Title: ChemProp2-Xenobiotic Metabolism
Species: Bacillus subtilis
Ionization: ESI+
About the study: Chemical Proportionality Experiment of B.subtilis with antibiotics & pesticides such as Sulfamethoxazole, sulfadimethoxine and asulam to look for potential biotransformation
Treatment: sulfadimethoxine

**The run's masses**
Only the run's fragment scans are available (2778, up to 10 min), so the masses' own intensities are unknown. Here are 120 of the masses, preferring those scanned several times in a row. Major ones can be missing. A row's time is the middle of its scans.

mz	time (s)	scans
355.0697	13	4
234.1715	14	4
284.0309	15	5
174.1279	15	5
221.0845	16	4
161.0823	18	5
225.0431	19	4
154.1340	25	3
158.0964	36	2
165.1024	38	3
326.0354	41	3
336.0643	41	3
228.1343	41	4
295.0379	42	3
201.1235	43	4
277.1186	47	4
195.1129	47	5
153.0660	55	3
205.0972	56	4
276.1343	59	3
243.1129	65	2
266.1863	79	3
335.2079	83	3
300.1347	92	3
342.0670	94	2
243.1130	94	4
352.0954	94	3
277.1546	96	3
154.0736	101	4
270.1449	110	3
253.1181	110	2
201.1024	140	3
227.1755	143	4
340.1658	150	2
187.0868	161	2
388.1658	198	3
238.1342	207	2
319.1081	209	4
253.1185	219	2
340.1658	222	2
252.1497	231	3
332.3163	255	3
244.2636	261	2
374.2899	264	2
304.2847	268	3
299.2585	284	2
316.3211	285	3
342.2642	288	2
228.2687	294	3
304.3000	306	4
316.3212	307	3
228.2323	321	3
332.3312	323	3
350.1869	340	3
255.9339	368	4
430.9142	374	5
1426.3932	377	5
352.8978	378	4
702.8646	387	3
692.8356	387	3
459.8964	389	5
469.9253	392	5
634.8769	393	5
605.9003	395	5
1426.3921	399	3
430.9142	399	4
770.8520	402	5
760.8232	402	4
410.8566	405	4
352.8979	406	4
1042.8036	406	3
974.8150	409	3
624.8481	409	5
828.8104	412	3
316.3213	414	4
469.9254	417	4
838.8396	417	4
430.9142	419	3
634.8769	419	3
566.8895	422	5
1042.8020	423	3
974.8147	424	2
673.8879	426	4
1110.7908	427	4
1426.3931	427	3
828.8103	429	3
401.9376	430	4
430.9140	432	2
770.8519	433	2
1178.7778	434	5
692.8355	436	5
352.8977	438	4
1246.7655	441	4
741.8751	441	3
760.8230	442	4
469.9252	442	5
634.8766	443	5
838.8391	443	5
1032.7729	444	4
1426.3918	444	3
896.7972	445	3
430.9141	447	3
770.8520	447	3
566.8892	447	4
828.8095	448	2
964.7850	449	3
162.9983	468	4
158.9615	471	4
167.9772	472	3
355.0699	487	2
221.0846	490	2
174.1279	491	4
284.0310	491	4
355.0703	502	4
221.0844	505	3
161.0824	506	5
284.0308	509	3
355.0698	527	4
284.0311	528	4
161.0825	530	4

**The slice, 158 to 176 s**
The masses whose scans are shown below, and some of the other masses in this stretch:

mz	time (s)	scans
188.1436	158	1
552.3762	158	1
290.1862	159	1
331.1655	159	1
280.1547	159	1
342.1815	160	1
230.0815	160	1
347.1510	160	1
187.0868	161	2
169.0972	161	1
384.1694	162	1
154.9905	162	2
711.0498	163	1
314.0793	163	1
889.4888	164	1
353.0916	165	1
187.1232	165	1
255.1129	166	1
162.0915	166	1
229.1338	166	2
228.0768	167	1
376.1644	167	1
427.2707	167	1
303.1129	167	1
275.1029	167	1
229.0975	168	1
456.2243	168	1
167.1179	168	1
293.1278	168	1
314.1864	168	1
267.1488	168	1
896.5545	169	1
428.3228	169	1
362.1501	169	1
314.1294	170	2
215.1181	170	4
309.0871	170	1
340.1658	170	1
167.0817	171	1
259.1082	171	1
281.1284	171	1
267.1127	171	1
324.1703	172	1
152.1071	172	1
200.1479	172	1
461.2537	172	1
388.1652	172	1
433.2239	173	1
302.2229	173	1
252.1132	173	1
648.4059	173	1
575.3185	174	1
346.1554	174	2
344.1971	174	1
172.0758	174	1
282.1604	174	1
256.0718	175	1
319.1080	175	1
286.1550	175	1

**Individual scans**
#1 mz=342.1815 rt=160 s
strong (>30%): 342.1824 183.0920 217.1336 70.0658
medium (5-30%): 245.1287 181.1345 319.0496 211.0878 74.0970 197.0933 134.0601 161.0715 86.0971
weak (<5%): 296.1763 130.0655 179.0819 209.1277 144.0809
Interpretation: Fragment formulas: 217.1336 C13H17N2O+, 183.0920 C12H11N2+. C19H24N3O3+; most likely C19H23N3O3 as [M+H]+. No structure assigned.

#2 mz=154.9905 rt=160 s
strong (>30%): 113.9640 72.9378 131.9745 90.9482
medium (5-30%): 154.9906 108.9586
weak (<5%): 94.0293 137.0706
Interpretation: Likely inorganic or metal-containing ion.

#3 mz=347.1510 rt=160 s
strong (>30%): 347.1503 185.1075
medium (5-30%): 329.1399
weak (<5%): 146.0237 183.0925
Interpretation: Tentative composition C20H19N4O2+.

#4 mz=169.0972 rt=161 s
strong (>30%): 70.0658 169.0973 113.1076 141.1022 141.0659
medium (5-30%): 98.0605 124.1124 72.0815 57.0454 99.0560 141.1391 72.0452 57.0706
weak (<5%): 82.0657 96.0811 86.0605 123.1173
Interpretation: [M+H]+ of C8H12N2O2; best candidate, uncertain: Cyclo(-Ala-Pro), CC1N=C(O)C2CCCN2C1=O.
Possible structures for C8H12N2O2 [M+H]+ (probability): Cyclo(-Ala-Pro), CC1N=C(O)C2CCCN2C1=O (0.64); 3-methyl-6-propan-2-ylidenepiperazine-2,5-dione, CC(C)=C1NC(=O)C(C)NC1=O (0.03); other (0.33)

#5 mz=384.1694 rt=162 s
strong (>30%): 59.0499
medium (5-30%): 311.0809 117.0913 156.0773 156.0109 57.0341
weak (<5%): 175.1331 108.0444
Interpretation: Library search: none. No confident formula. Low-mass fragments fit 156.0773 C6H10N3O2+, 117.0913 C6H13O2+.

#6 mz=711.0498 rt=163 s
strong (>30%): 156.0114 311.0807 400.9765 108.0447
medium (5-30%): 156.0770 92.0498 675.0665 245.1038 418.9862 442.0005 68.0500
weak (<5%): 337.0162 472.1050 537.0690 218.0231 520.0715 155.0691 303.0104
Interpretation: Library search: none. No confident formula. Low-mass fragments fit 156.0770 C6H10N3O2+, 108.0447 C6H6NO+, 92.0498 C6H6N+, 68.0500 C4H6N+.

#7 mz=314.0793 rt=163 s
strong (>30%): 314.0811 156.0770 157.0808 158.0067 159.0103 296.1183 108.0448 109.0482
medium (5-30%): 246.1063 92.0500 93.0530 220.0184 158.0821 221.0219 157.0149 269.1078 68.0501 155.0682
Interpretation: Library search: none. No confident formula. Low-mass fragments fit 156.0770 C6H10N3O2+, 108.0448 C6H6NO+, 92.0500 C6H6N+.

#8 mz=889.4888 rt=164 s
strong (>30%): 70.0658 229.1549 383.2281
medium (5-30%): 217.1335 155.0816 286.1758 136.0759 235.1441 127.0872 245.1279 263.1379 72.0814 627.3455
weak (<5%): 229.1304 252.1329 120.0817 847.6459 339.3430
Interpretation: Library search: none. No confident formula. Low-mass fragments fit 155.0816 C7H11N2O2+, 136.0759 C8H10NO+, 127.0872 C6H11N2O+, 72.0814 C4H10N+. Often a marker: 136.0759 (tyrosine immonium); isomers are possible.

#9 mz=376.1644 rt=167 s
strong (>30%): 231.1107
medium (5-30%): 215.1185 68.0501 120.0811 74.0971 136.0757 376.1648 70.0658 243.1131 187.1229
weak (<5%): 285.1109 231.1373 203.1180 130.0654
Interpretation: Tentative composition C20H23N3NaO3+. This ion alone may not settle the call.

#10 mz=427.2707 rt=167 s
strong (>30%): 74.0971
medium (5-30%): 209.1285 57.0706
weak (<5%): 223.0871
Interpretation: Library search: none. Ranked ion formulas (unconfirmed): C24H35N4O3+, score 0.55. The first would be C24H34N4O3 as [M+H]+. Low-mass fragments fit 74.0971 C4H12N+.

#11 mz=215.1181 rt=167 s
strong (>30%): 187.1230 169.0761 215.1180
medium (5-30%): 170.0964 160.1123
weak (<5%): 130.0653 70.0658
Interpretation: Assigned ions: 187.1230 C12H15N2+, 170.0964 C12H12N+, 169.0761 C11H9N2+. Composition C13H15N2O+; not identified further.

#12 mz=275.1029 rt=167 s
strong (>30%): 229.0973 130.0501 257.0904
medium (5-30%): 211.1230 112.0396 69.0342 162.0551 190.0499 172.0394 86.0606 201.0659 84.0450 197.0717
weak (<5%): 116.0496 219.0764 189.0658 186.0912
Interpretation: C14H15N2O4+; most likely C14H14N2O4 as [M+H]+. No structure assigned.

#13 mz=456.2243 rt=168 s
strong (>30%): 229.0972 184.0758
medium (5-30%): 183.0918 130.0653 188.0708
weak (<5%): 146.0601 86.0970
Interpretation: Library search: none. No confident formula. Low-mass fragments fit 130.0653 C9H8N+.

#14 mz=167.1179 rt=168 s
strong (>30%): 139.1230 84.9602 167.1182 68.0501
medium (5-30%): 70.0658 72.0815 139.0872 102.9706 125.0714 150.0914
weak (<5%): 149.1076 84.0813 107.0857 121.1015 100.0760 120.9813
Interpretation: Composition C9H15N2O+; not identified further.

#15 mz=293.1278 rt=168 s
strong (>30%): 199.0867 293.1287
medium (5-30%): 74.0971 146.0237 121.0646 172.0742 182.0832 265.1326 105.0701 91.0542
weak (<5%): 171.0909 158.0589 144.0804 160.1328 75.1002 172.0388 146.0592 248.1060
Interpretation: Tentative composition C18H17N2O2+.

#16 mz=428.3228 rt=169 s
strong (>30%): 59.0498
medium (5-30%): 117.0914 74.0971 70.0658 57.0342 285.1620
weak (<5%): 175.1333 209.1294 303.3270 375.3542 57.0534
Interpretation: Tentative composition C20H46NO8+.

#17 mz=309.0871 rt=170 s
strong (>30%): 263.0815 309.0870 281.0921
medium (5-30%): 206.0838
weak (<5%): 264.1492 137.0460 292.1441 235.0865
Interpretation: Likely Flazin, O=C(O)c1cc2c([nH]c3ccccc32)c(-c2ccc(CO)o2)n1 (C17H12N2O4, [M+H]+).
Possible structures for C17H12N2O4 [M+H]+ (probability): Flazin, O=C(O)c1cc2c([nH]c3ccccc32)c(-c2ccc(CO)o2)n1 (0.76); other (0.24)

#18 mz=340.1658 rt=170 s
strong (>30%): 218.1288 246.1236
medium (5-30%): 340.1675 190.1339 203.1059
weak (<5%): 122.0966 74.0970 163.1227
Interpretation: Tentative composition C19H22N3O3+.

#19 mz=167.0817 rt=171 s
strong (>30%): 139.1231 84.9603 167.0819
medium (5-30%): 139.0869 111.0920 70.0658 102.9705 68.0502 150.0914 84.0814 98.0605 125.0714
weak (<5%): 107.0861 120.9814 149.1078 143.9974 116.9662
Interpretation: Tentative composition C8H11N2O2+. This spectrum alone may not be enough to confirm it. Some main peaks are unassigned, so the spectrum may be mixed.

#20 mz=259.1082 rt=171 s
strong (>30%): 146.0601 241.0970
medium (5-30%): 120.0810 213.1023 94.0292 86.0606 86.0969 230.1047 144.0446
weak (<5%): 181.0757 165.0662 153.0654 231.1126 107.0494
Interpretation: C14H15N2O3+; most likely C14H14N2O3 as [M+H]+. No structure assigned.

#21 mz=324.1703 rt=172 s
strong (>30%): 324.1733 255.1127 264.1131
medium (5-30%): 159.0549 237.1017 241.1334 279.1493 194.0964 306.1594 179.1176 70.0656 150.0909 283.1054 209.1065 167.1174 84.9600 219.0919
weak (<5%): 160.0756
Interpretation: Fragment formulas: 264.1131 C16H14N3O+, 255.1127 C15H15N2O2+, 241.1334 C15H17N2O+, 159.0549 C9H7N2O+. C19H22N3O2+; most likely C19H21N3O2 as [M+H]+. No structure assigned.
Possible structures for C19H21N3O2 [M+H]+ (probability): CCCNC(=O)c1cc(C(=O)N2CCCc3ccccc32)ccn1 (0.07); CCCNC(=O)c1cc(C(=O)N2c3ccccc3CC2C)ccn1 (0.05); CCCNC(=O)c1cc(C(=O)N2CCc3ccccc3C2)ccn1 (0.05); other (0.83)

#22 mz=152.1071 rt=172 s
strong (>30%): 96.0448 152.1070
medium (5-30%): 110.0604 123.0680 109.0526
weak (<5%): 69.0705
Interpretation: Composition C9H14NO+; not identified further.

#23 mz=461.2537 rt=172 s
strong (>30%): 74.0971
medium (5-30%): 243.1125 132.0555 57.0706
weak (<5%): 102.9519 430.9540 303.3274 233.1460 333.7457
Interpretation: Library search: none. No confident formula. Low-mass fragments fit 132.0555 C7H6N3+, 74.0971 C4H12N+.

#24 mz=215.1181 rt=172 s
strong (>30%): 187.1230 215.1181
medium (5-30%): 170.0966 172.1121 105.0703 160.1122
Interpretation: Fragments: 187.1230 C12H15N2+, 170.0966 C12H12N+. Composition C13H15N2O+; not identified further.

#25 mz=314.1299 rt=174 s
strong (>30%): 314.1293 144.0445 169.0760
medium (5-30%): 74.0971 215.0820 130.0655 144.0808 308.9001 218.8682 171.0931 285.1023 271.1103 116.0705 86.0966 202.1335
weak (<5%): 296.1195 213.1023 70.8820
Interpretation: C20H16N3O+; most likely C20H15N3O as [M+H]+. No structure assigned.
Possible structures for C20H15N3O [M+H]+ (probability): O=C(C1=NCCc2c1[nH]c1ccccc21)c1c[nH]c2ccccc12 (in silico) (0.15); other (0.85)

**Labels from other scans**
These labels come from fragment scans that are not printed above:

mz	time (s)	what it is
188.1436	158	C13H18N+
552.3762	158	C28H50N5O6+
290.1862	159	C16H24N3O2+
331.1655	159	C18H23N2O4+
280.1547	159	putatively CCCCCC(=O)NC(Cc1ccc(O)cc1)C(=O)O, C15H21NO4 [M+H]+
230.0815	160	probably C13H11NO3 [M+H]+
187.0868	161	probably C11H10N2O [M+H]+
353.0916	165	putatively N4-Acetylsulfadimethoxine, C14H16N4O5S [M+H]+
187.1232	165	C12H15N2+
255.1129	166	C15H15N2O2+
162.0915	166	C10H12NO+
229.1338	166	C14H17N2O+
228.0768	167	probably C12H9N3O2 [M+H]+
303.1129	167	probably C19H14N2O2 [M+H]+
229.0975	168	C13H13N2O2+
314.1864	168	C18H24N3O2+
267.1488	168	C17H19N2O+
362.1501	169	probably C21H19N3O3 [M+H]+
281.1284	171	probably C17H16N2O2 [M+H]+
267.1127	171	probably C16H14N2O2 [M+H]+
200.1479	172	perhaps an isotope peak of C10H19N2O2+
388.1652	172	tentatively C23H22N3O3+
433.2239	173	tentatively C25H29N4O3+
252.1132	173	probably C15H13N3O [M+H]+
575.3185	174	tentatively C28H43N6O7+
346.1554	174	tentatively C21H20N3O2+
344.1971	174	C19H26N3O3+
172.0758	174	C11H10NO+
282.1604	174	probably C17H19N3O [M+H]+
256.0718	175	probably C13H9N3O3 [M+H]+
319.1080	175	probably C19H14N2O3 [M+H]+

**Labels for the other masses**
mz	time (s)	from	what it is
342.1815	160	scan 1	probably C19H23N3O3 [M+H]+
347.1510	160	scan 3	tentatively C20H19N4O2+
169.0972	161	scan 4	tentatively Cyclo(-Ala-Pro), C8H12N2O2 [M+H]+
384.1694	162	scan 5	unknown
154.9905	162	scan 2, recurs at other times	probably an inorganic or metal-containing ion (perhaps background, or a peak's tail)
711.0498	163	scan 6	unknown
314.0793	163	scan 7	unknown
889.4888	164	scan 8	unknown
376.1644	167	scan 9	tentatively C20H23N3NaO3+
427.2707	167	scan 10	unknown
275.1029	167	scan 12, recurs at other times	probably C14H14N2O4 [M+H]+ (perhaps background, or a peak's tail)
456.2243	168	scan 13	unknown
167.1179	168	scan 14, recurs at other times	C9H15N2O+ (perhaps background, or a peak's tail)
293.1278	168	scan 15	tentatively C18H17N2O2+
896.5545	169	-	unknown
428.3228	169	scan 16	tentatively C20H46NO8+
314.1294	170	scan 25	probably C20H15N3O [M+H]+
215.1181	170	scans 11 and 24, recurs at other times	C13H15N2O+ (perhaps background, or a peak's tail)
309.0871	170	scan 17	likely Flazin, C17H12N2O4 [M+H]+
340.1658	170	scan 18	tentatively C19H22N3O3+
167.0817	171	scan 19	tentatively C8H11N2O2+ (the spectrum may be mixed)
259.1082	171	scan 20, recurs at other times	probably C14H14N2O3 [M+H]+ (perhaps background, or a peak's tail)
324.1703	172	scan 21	probably C19H21N3O2 [M+H]+
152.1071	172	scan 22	C9H14NO+
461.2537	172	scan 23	unknown
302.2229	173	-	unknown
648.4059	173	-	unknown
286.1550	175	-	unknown